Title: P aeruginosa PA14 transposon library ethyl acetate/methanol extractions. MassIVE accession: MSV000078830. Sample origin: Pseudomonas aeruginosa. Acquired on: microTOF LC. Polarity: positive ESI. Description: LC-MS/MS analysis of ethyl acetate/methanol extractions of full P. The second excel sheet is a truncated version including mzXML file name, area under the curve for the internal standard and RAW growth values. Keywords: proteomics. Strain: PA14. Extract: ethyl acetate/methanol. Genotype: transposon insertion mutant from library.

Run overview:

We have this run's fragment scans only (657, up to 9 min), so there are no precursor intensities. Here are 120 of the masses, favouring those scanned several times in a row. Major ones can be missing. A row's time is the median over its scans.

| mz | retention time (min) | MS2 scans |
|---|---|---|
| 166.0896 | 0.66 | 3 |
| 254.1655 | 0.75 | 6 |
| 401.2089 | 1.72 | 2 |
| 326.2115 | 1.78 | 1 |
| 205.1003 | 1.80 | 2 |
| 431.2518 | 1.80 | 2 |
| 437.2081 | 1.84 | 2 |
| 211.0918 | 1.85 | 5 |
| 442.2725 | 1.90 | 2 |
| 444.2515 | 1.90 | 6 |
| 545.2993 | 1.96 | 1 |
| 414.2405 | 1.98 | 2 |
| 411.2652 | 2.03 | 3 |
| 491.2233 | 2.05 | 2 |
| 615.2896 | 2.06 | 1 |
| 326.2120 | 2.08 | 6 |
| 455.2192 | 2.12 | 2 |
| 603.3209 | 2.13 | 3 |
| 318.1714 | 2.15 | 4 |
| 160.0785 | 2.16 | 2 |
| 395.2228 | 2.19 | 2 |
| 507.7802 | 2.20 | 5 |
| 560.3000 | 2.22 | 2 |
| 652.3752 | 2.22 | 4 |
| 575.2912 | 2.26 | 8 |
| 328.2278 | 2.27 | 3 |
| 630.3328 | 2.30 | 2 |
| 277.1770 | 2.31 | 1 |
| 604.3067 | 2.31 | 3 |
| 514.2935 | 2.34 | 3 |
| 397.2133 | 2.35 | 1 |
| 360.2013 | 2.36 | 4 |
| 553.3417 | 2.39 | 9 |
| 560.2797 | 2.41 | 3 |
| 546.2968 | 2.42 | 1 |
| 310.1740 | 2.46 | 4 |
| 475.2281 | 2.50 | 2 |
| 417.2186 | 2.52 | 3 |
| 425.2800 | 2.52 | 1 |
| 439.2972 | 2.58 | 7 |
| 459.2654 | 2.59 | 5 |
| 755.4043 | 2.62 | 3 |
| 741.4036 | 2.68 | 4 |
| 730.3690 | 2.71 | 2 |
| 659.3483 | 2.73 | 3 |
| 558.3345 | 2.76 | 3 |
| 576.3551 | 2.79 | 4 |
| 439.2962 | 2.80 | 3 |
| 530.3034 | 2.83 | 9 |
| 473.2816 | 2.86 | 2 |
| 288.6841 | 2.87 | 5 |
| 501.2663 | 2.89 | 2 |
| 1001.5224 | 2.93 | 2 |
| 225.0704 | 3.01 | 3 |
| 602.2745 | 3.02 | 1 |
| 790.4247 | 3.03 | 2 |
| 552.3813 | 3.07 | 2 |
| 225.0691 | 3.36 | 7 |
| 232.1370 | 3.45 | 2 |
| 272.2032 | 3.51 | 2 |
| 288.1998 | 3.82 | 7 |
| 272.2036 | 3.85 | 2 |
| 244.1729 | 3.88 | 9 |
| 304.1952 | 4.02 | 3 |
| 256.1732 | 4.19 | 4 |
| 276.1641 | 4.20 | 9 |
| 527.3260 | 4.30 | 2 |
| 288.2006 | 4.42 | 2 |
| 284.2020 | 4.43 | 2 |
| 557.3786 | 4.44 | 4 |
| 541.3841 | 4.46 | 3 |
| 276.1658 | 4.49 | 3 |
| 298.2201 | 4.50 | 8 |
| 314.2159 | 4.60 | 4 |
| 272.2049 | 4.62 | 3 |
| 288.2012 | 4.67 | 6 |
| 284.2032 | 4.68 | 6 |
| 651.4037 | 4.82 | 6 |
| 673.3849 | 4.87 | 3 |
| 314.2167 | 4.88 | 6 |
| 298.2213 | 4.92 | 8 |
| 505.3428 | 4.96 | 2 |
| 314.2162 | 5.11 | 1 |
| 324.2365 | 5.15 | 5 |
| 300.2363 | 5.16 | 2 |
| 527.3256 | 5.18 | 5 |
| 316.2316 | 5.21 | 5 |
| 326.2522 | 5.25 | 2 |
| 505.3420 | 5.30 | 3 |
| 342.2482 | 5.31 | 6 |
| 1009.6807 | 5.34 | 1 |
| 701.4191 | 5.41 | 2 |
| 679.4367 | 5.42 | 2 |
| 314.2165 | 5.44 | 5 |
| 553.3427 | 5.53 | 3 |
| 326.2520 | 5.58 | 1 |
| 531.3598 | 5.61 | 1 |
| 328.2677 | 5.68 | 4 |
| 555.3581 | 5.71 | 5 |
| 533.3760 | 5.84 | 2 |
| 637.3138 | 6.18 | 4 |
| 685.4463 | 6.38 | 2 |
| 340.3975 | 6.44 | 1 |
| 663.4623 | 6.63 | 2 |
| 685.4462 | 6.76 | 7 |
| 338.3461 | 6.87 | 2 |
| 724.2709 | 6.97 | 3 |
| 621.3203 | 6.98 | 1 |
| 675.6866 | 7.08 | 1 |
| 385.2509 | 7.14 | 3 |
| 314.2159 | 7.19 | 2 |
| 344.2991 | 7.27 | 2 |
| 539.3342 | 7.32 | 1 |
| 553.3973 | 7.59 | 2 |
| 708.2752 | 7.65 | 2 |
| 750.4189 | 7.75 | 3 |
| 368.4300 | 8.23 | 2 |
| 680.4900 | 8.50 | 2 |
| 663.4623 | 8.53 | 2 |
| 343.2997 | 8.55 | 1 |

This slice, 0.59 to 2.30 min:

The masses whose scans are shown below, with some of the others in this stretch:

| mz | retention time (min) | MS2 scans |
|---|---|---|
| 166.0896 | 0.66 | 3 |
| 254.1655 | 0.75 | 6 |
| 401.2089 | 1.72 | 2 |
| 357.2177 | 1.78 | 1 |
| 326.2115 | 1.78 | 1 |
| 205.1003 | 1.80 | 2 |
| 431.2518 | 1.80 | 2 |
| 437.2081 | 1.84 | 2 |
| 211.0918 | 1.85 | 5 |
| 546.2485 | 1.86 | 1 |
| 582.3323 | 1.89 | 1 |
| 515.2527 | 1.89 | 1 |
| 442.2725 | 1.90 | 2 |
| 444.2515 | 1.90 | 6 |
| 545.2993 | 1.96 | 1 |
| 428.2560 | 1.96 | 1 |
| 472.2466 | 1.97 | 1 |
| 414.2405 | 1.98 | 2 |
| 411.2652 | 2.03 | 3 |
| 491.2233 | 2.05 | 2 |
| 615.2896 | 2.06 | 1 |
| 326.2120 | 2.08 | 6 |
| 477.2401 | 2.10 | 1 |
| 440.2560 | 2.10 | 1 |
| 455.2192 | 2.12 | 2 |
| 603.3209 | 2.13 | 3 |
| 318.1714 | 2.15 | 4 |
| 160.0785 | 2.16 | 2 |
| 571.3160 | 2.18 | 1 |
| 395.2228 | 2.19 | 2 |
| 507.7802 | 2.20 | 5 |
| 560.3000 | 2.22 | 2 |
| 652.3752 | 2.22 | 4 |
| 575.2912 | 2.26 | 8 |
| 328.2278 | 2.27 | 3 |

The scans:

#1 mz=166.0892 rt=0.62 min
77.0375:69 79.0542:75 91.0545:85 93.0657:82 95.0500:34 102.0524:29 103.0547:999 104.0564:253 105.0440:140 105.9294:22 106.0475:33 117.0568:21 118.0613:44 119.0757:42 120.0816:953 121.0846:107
[M+H]+ of C9H11NO2; a weak lead is Phenylalanine, NC(Cc1ccccc1)C(=O)O or something close to it. Estimated probability 0.52.
Possible structures for C9H11NO2 [M+H]+ (probability): Phenylalanine, NC(Cc1ccccc1)C(=O)O (0.35) | not listed (0.65)
Peak formulas, by exact mass: 120.0816 C8H10N+ (loss of CH2O2) | 103.0547 C8H7+ (loss of CH5NO2) | 91.0545 C7H7+ (loss of C2H5NO2) | 79.0542 C6H7+ (loss of C3H5NO2) | 77.0375 C6H5+ (loss of C3H7NO2)

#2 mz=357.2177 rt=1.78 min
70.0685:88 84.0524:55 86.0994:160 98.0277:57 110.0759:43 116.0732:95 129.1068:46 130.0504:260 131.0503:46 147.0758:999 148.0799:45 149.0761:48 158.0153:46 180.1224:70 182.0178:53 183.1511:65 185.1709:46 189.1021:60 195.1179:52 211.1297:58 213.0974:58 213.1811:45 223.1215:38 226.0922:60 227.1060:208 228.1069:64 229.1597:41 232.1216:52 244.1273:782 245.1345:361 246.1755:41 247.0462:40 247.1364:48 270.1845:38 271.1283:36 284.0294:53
[M+H]+ of C16H28N4O5; a weak lead is Ile-Pro-Gln, CCC(C)C(N)C(=O)N1CCCC1C(=O)NC(CCC(N)=O)C(=O)O or something close to it. Estimated probability 0.52.
Possible structures for C16H28N4O5 [M+H]+ (probability): Ile-Pro-Gln, CCC(C)C(N)C(=O)N1CCCC1C(=O)NC(CCC(N)=O)C(=O)O (0.38) | Leu-Pro-Gln, CC(C)CC(N)C(=O)N1CCCC1C(=O)NC(CCC(N)=O)C(=O)O (0.20) | not listed (0.42)
Peak formulas, by exact mass: 244.1273 C10H18N3O4+ | 213.0974 C8H13N4O3+ | 211.1297 C7H19N2O5+ | 189.1021 C11H13N2O+ | 183.1511 C10H19N2O+ | 182.0178 C6H4N3O4+ | 180.1224 C7H18NO4+ | 147.0758 C5H11N2O3+ | 131.0503 C9H7O+ | 130.0504 C5H8NO3+

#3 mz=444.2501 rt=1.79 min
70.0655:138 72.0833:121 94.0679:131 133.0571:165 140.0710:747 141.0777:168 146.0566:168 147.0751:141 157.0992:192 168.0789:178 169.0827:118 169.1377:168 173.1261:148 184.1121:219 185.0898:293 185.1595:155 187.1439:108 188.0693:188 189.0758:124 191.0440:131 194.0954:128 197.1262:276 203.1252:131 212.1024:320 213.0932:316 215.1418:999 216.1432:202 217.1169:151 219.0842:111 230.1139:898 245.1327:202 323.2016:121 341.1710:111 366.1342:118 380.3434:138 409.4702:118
Ion C19H34N5O7+, likely [M+H]+ of C19H33N5O7; structure open. This scan alone may not settle the call. Estimated probability 0.86.
Peak formulas, by exact mass: 341.1710 C16H25N2O6+ | 230.1139 C9H16N3O4+ | 217.1169 C9H17N2O4+ | 215.1418 C15H19O+ | 213.0932 C14H13O2+ | 212.1024 C9H14N3O3+ | 194.0954 C14H12N+ | 191.0440 C9H7N2O3+ | 187.1439 C9H19N2O2+ | 184.1121 C13H14N+ | 169.0827 C4H13N2O5+ | 146.0566 C4H8N3O3+ | 141.0777 C5H9N4O+ | 140.0710 C7H10NO2+ | 70.0655 C4H8N+

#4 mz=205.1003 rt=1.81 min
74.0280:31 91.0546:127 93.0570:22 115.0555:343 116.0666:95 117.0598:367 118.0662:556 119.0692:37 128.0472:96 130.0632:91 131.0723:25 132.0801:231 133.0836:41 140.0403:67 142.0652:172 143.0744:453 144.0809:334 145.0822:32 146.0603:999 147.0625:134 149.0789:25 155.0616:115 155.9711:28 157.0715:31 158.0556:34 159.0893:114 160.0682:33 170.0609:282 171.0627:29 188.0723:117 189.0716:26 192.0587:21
[M+H]+ of C11H12N2O2, probably Tryptophan, NC(Cc1c[nH]c2ccccc12)C(=O)O. Estimated probability 0.71.
Possible structures for C11H12N2O2 [M+H]+ (probability): Tryptophan, NC(Cc1c[nH]c2ccccc12)C(=O)O (0.71) | not listed (0.29)
Peak formulas, by exact mass: 188.0723 C11H10NO2+ (loss of NH3) | 170.0609 C11H8NO+ (loss of H2O + NH3) | 155.0616 C10H7N2+ | 146.0603 C9H8NO+ (loss of C2H5NO) | 144.0809 C10H10N+ (loss of CH3NO2) | 142.0652 C10H8N+ (loss of CH5NO2) | 132.0801 C9H10N+ (*Cc1c[nH]c2ccccc12) | 130.0632 C9H8N+ indolylmethyl (quinolinium) | 118.0662 C8H8N+ (*c1c[nH]c2ccccc12) | 115.0555 C9H7+ (loss of C2H6N2O2) | 91.0546 C7H7+

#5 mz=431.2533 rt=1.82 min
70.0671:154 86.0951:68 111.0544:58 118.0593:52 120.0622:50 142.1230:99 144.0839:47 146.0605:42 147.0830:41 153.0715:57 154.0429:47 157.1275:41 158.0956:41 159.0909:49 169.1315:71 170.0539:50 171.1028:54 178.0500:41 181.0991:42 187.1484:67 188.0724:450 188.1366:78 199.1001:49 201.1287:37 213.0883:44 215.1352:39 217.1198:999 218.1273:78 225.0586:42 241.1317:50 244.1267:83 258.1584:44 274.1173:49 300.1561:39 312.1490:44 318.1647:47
Ion C19H35N4O7+, likely [M+H]+ of C19H34N4O7; structure open. This scan alone may not settle the call. Estimated probability 0.86.
Peak formulas, by exact mass: 318.1647 C13H24N3O6+ | 244.1267 C10H18N3O4+ | 241.1317 C10H17N4O3+ | 218.1273 C12H16N3O+ | 213.0883 C9H13N2O4+ | 188.0724 C11H10NO2+ | 187.1484 C14H19+ | 178.0500 C9H8NO3+ | 171.1028 C9H15O3+ | 169.1315 C9H17N2O+ | 159.0909 C10H11N2+ | 158.0956 C11H12N+ | 153.0715 C12H9+ | 146.0605 C9H8NO+ | 142.1230 C8H16NO+ | 118.0593 C3H8N3O2+ | 111.0544 C5H7N2O+ | 86.0951 C5H12N+

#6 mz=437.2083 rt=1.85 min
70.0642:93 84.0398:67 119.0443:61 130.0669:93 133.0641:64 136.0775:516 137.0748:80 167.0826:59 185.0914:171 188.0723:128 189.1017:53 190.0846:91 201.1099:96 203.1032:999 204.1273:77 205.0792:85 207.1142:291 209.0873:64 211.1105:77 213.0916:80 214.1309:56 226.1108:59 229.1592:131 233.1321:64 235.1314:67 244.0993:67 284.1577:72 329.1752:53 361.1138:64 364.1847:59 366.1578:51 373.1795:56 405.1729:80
Ion C20H29N4O7+, likely [M+H]+ of C20H28N4O7; structure open. This scan alone may not settle the call. Estimated probability 0.78.
Possible structures for C20H28N4O7 [M+H]+ (probability): CC(NC(=O)C(N)Cc1ccc(O)cc1)C(=O)N1CCCC1C(=O)NC(CO)C(=O)O (in silico) (0.07) | CC(N)C(=O)NC(Cc1ccc(O)cc1)C(=O)N1CCCC1C(=O)NC(CO)C(=O)O (in silico) (0.05) | not listed (0.88)
Peak formulas, by exact mass: 405.1729 C19H25N4O6+ (loss of CH4O) | 366.1578 C18H24NO7+ (loss of C2H5N3) | 364.1847 C18H26N3O5+ (loss of C2H3NO2) | 233.1321 C18H17+ | 229.1592 C16H21O+ | 213.0916 C14H13O2+ | 211.1105 C15H15O+ | 209.0873 C5H13N4O5+ | 207.1142 C11H15N2O2+ | 203.1032 C8H15N2O4+ | 189.1017 C11H13N2O+ | 188.0723 C11H10NO2+ | 185.0914 C8H13N2O3+ | 167.0826 C8H11N2O2+ | 136.0775 C8H10NO+ | 133.0641 C9H9O+ | 130.0669 C9H8N+ | 119.0443 C3H7N2O3+ | 70.0642 C4H8N+

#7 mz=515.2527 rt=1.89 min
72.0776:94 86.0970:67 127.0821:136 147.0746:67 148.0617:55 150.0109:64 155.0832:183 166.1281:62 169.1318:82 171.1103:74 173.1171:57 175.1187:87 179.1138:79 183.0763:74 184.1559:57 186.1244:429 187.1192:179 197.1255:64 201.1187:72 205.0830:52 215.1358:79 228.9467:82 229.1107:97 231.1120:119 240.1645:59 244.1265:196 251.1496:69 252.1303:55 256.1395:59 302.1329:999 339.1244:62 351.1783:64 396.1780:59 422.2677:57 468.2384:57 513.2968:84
Ion formula probably C21H35N6O9+. This scan alone may not settle the call. Estimated probability 0.65.
Possible structures for C21H34N6O9 [M+H]+ (probability): CC(C)C(NC(=O)C(N)CC(N)=O)C(=O)N1CCCC1C(=O)NCC(=O)NC(CCC(=O)O)C(=O)O (in silico) (0.11) | not listed (0.89)
Peak formulas, by exact mass: 396.1780 C18H26N3O7+ | 252.1303 C7H18N5O5+ | 240.1645 C7H22N5O4+ | 231.1120 C13H15N2O2+ | 229.1107 C12H13N4O+ | 197.1255 C5H17N4O4+ | 187.1192 C7H15N4O2+ | 186.1244 C8H16N3O2+ | 184.1559 C8H18N5+ | 183.0763 C8H11N2O3+ | 179.1138 C5H15N4O3+ | 175.1187 C6H15N4O2+ | 173.1171 C9H17O3+ | 155.0832 C7H11N2O2+ | 86.0970 C5H12N+

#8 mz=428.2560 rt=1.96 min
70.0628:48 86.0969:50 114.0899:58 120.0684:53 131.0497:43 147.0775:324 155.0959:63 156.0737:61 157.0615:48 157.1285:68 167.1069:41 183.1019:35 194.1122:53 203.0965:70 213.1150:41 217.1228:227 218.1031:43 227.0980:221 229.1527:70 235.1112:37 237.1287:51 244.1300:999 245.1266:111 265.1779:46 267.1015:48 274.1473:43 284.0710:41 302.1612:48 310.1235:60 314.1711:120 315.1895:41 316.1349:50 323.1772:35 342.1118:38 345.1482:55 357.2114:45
Ion C19H34N5O6+, likely [M+H]+ of C19H33N5O6; structure open. This scan alone may not settle the call. Estimated probability 0.79.
Possible structures for C19H33N5O6 [M+H]+ (probability): CCC(C)C(NC(=O)C(C)N)C(=O)N1CCCC1C(=O)NC(CCC(N)=O)C(=O)O (in silico) (0.09) | CC(C)CC(NC(=O)C(C)N)C(=O)N1CCCC1C(=O)NC(CCC(N)=O)C(=O)O (in silico) (0.06) | not listed (0.85)
Peak formulas, by exact mass: 357.2114 C16H29N4O5+ (loss of C3H5NO) | 315.1895 C15H27N2O5+ | 314.1711 C14H24N3O5+ | 302.1612 C14H24NO6+ | 245.1266 C9H17N4O4+ | 244.1300 C10H18N3O4+ | 229.1527 C11H21N2O3+ | 227.0980 C5H15N4O6+ | 217.1228 C14H17O2+ | 194.1122 C6H16N3O4+ | 167.1069 C10H15O2+ | 157.0615 C6H9N2O3+ | 147.0775 C5H11N2O3+ | 131.0497 C9H7O+ | 86.0969 C5H12N+

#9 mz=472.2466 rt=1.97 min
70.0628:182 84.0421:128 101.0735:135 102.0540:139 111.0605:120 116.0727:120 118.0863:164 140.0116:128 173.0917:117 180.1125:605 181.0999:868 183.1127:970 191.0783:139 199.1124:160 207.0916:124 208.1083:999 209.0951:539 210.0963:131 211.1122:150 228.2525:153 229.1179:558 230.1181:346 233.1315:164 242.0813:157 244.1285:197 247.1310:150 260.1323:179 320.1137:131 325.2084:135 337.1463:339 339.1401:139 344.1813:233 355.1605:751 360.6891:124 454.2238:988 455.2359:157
Ion formula probably C20H34N5O8+. This scan alone may not settle the call. Estimated probability 0.74.
Peak formulas, by exact mass: 355.1605 C15H23N4O6+ | 339.1401 C17H23O7+ | 260.1323 C9H18N5O4+ | 244.1285 C10H18N3O4+ | 242.0813 C14H12NO3+ | 230.1181 C14H16NO2+ | 229.1179 C10H17N2O4+ | 211.1122 C15H15O+ | 209.0951 C15H13O+ | 208.1083 C10H14N3O2+ | 207.0916 C14H11N2+ | 199.1124 C14H15O+ | 191.0783 C5H11N4O4+ | 183.1127 C9H15N2O2+ | 181.0999 C14H13+ | 180.1125 C9H14N3O+ | 173.0917 C7H13N2O3+ | 118.0863 C5H12NO2+ | 102.0540 C4H8NO2+

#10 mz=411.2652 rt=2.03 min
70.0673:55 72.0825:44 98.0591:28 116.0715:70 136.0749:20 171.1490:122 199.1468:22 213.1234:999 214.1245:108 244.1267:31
Likely CC(C)C(N)C(=O)NC(C(=O)N1CCCC1C(=O)N1CCCC1C(=O)O)C(C)C or a close isomer (C20H34N4O5, [M+H]+). Estimated probability 0.77.
Peak formulas, by exact mass: 213.1234 C10H17N2O3+ | 171.1490 C9H19N2O+ | 116.0715 C5H10NO2+ | 72.0825 C4H10N+

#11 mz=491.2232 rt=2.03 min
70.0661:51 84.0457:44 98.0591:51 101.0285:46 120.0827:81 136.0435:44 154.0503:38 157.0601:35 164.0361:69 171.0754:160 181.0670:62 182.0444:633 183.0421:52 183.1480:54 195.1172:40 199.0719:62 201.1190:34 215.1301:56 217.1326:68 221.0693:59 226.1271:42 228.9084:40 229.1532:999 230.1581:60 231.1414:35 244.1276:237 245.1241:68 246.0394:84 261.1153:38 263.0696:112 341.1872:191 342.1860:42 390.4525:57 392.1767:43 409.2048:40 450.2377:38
Ion formula probably C20H35N4O8S+. Estimated probability 0.64.
Peak formulas, by exact mass: 392.1767 C17H30NO7S+ (loss of C3H5N3O) | 245.1241 C9H17N4O4+ | 244.1276 C10H18N3O4+ | 229.1532 C11H21N2O3+ | 217.1326 C13H17N2O+ | 199.0719 C8H11N2O4+ | 183.1480 C10H19N2O+ | 182.0444 C8H8NO4+ | 181.0670 C10H13OS+ | 171.0754 C7H11N2O3+ | 136.0435 C4H10NO2S+ | 120.0827 C5H14NS+ | 98.0591 C5H8NO+ | 84.0457 C4H6NO+ | 70.0661 C4H8N+

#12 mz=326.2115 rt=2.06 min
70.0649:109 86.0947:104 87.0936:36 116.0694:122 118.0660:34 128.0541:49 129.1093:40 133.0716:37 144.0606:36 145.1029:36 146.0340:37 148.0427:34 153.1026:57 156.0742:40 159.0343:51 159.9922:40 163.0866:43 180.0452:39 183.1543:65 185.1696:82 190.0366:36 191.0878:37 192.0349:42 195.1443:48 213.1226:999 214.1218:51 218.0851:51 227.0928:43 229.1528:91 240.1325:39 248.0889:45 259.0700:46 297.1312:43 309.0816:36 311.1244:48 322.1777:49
Ion C16H28N3O4+, likely [M+H]+ of C16H27N3O4; structure open. This scan alone may not settle the call. Estimated probability 0.78.
Possible structures for C16H27N3O4 [M+H]+ (probability): Ile-Pro-Pro, CCC(C)C(N)C(=O)N1CCCC1C(=O)N1CCCC1C(=O)O (0.25) | Leu-Pro-Pro, CC(C)CC(N)C(=O)N1CCCC1C(=O)N1CCCC1C(=O)O (0.24) | not listed (0.51)
Peak formulas, by exact mass: 229.1528 C11H21N2O3+ (loss of C5H7NO) | 214.1218 C14H16NO+ | 213.1226 C10H17N2O3+ | 163.0866 C9H11N2O+ | 153.1026 C8H13N2O+ | 116.0694 C5H10NO2+ | 86.0947 C5H12N+ | 70.0649 C4H8N+

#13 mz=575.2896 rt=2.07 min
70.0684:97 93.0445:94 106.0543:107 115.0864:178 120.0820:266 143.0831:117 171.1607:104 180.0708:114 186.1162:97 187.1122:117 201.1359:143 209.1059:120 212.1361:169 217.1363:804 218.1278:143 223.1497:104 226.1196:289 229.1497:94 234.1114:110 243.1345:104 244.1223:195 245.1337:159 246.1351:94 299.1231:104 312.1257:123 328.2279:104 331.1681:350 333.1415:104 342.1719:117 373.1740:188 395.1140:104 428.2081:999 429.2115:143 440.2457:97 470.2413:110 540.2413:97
[M+H]+ of C27H38N6O8; a weak lead is NC(=O)CCC(NC(=O)C1CCCN1C(=O)C1CCCN1C(=O)C(N)Cc1ccccc1)C(=O)NC(CO)C(=O)O or something close to it. Estimated probability 0.65. Likely class: Polypeptides. This scan alone may not settle the call.
Peak formulas, by exact mass: 540.2413 C27H34N5O7+ (loss of H2O + NH3) | 470.2413 C24H32N5O5+ | 342.1719 C20H24NO4+ | 328.2279 C21H30NO2+ | 244.1223 C5H18N5O6+ | 234.1114 C13H16NO3+ | 226.1196 C10H16N3O3+ | 218.1278 C12H16N3O+ | 212.1361 C5H18N5O4+ | 209.1059 C14H13N2+ | 187.1122 C13H15O+ | 171.1607 C8H19N4+ | 143.0831 C6H11N2O2+ | 120.0820 C8H10N+ | 115.0864 C5H11N2O+ | 93.0445 C5H5N2+

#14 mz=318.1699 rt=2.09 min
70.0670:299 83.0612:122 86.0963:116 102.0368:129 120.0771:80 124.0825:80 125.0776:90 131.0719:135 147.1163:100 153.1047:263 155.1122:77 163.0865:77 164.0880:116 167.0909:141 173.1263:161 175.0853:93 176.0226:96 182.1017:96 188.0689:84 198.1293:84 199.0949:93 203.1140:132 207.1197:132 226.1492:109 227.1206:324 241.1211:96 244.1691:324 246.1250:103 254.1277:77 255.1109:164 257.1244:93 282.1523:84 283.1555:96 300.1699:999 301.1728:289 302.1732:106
Ion formula probably C18H24NO4+. This scan alone may not settle the call. Much of the strong signal is not assigned to this ion.

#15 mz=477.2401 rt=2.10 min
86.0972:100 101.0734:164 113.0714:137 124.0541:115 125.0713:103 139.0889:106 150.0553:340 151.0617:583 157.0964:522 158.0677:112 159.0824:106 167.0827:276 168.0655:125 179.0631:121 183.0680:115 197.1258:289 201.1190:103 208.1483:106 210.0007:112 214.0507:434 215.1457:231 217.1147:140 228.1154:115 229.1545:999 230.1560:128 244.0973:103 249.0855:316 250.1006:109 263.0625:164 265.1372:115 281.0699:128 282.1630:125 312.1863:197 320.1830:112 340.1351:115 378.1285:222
Ion C20H37N4O7S+, likely [M+H]+ of C20H36N4O7S; structure open. This scan alone may not settle the call. Estimated probability 0.77.
Peak formulas, by exact mass: 378.1285 C14H24N3O7S+ (loss of C6H13N) | 281.0699 C10H17O7S+ | 229.1545 C11H21N2O3+ | 215.1457 C12H23OS+ | 208.1483 C8H22N3OS+ | 197.1258 C5H17N4O4+ | 179.0631 C9H11N2S+ | 168.0655 C8H10NO3+ | 167.0827 C8H11N2O2+ | 157.0964 C7H13N2O2+ | 150.0553 C8H8NO2+ | 125.0713 C6H9N2O+ | 113.0714 C5H9N2O+ | 86.0972 C5H12N+

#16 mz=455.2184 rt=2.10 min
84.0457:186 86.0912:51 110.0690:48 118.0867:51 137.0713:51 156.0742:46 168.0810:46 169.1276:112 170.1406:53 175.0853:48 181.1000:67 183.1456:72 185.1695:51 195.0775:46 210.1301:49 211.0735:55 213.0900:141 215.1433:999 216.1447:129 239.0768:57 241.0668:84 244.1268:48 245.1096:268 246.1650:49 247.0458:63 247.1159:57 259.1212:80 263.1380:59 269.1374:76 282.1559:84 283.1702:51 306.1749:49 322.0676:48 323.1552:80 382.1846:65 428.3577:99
Ion C20H31N4O8+, likely [M+H]+ of C20H30N4O8; structure open. This scan alone may not settle the call. Estimated probability 0.83.
Possible structures for C20H30N4O8 [M+H]+ (probability): CC(C)C(NC(=O)C1CCCN1C(=O)C(CCC(=O)O)NC(=O)C1CCC(=O)N1)C(=O)O (in silico) (0.13) | not listed (0.87)
Peak formulas, by exact mass: 382.1846 C19H28NO7+ (loss of CH3N3O) | 323.1552 C11H23N4O7+ | 282.1559 C11H24NO7+ | 244.1268 C10H18N3O4+ | 215.1433 C15H19O+ | 213.0900 C14H13O2+ | 210.1301 C15H16N+ | 195.0775 C9H11N2O3+ | 181.1000 C14H13+ | 175.0853 C10H11N2O+ | 168.0810 C12H10N+ | 137.0713 C7H9N2O+ | 118.0867 C5H12NO2+ | 84.0457 C4H6NO+

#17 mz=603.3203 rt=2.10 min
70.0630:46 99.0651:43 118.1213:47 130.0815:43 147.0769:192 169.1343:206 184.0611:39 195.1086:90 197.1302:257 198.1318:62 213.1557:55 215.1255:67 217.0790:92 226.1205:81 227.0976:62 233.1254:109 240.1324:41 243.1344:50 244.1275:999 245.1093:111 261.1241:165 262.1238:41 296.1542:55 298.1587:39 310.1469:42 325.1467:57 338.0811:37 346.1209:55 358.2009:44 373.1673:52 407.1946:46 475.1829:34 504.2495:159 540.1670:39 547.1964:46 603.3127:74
Ion formula probably C29H43N6O8+. This scan alone may not settle the call. Estimated probability 0.66.
Possible structures for C29H42N6O8 [M+H]+ (probability): CC(C)C(N)C(=O)N1CCCC1C(=O)NC(Cc1ccc(O)cc1)C(=O)N1CCCC1C(=O)NC(CCC(N)=O)C(=O)O (0.24) | CC(C)C(NC(=O)C1CCCN1)C(=O)NC(Cc1ccc(O)cc1)C(=O)NC(CCC(N)=O)C(=O)N1CCCC1C(=O)O (in silico) (0.04) | not listed (0.72)
Peak formulas, by exact mass: 603.3127 C29H43N6O8+ (precursor) | 504.2495 C24H34N5O7+ (loss of C5H9NO) | 346.1209 C13H20N3O8+ | 296.1542 C9H22N5O6+ | 262.1238 C18H16NO+ | 261.1241 C14H17N2O3+ | 233.1254 C8H17N4O4+ | 227.0976 C5H15N4O6+ | 195.1086 C5H15N4O4+ | 169.1343 C9H17N2O+ | 147.0769 C5H11N2O3+

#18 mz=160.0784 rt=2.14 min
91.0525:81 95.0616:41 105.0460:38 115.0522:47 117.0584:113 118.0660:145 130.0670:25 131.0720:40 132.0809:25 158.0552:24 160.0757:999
Ion C10H10NO+, likely [M+H]+ of C10H9NO; structure open. Estimated probability 0.81.
Peak formulas, by exact mass: 160.0757 C10H10NO+ (precursor) | 132.0809 C9H10N+ (loss of CO) | 118.0660 C8H8N+ (loss of C2H2O) | 91.0525 C7H7+ (loss of C3H3NO)

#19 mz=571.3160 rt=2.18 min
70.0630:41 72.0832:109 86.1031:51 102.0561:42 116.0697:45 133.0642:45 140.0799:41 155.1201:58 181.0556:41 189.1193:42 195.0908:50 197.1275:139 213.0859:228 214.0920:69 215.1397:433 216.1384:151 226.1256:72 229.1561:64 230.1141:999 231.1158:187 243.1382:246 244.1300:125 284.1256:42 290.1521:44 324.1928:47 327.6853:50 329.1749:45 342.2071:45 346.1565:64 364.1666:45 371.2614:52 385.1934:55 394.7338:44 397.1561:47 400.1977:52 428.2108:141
Ion formula probably C25H43N6O9+. This scan alone may not settle the call. Estimated probability 0.69.
Possible structures for C25H42N6O9 [M+H]+ (probability): CCC(C)C(NC(=O)C(N)CCC(=O)O)C(=O)NC(C(=O)N1CCCC1C(=O)NC(CC(N)=O)C(=O)O)C(C)C (0.12) | not listed (0.88)
Peak formulas, by exact mass: 400.1977 C19H30NO8+ | 397.1561 C18H25N2O8+ | 346.1565 C9H24N5O9+ | 342.2071 C21H28NO3+ | 324.1928 C16H26N3O4+ | 244.1300 C10H18N3O4+ | 230.1141 C9H16N3O4+ | 216.1384 C14H18NO+ | 215.1397 C10H19N2O3+ | 197.1275 C10H17N2O2+ | 195.0908 C13H11N2+ | 133.0642 C9H9O+ | 116.0697 C5H10NO2+ | 102.0561 C4H8NO2+

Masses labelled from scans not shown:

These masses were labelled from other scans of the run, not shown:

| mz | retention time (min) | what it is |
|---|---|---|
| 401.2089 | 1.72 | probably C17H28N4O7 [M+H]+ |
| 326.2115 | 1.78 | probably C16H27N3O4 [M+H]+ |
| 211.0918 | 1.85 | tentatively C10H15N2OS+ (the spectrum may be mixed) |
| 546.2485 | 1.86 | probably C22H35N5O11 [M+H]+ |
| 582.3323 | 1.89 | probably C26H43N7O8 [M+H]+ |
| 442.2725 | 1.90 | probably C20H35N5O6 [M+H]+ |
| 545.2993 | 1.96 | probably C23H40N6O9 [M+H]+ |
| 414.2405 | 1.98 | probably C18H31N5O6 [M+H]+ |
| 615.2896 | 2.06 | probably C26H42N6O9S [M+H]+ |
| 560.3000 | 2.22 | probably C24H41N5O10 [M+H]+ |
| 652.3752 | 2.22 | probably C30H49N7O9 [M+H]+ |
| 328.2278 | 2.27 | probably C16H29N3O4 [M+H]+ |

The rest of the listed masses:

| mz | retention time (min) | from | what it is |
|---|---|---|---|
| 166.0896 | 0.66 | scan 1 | tentatively Phenylalanine or an isomer, C9H11NO2 [M+H]+ |
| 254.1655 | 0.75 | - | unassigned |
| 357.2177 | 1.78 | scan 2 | tentatively Ile-Pro-Gln or an isomer, C16H28N4O5 [M+H]+ |
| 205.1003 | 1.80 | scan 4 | likely Tryptophan, C11H12N2O2 [M+H]+ |
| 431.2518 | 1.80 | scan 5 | probably C19H34N4O7 [M+H]+ |
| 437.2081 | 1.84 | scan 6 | probably C20H28N4O7 [M+H]+ |
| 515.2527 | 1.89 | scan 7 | tentatively C21H35N6O9+ |
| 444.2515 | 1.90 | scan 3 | probably C19H33N5O7 [M+H]+ |
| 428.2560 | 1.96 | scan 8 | probably C19H33N5O6 [M+H]+ |
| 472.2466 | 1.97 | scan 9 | tentatively C20H34N5O8+ |
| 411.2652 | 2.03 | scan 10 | likely CC(C)C(N)C(=O)NC(C(=O)N1CCCC1C(=O)N1CCCC1C(=O)O)C(C)C or an isomer, C20H34N4O5 [M+H]+ |
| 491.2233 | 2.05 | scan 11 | tentatively C20H35N4O8S+ |
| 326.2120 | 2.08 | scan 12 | probably C16H27N3O4 [M+H]+ |
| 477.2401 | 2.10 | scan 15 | probably C20H36N4O7S [M+H]+ |
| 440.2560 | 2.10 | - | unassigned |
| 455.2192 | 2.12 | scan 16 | probably C20H30N4O8 [M+H]+ |
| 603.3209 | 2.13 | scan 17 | tentatively C29H43N6O8+ |
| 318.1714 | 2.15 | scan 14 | tentatively C18H24NO4+ (the spectrum may be mixed) |
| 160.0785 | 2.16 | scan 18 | probably C10H9NO [M+H]+ |
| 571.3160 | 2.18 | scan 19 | tentatively C25H43N6O9+ |
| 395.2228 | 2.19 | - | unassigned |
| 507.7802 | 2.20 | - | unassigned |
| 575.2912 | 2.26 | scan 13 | tentatively NC(=O)CCC(NC(=O)C1CCCN1C(=O)C1CCCN1C(=O)C(N)Cc1ccccc1)C(=O)NC(CO)C(=O)O or an isomer, C27H38N6O8 [M+H]+ |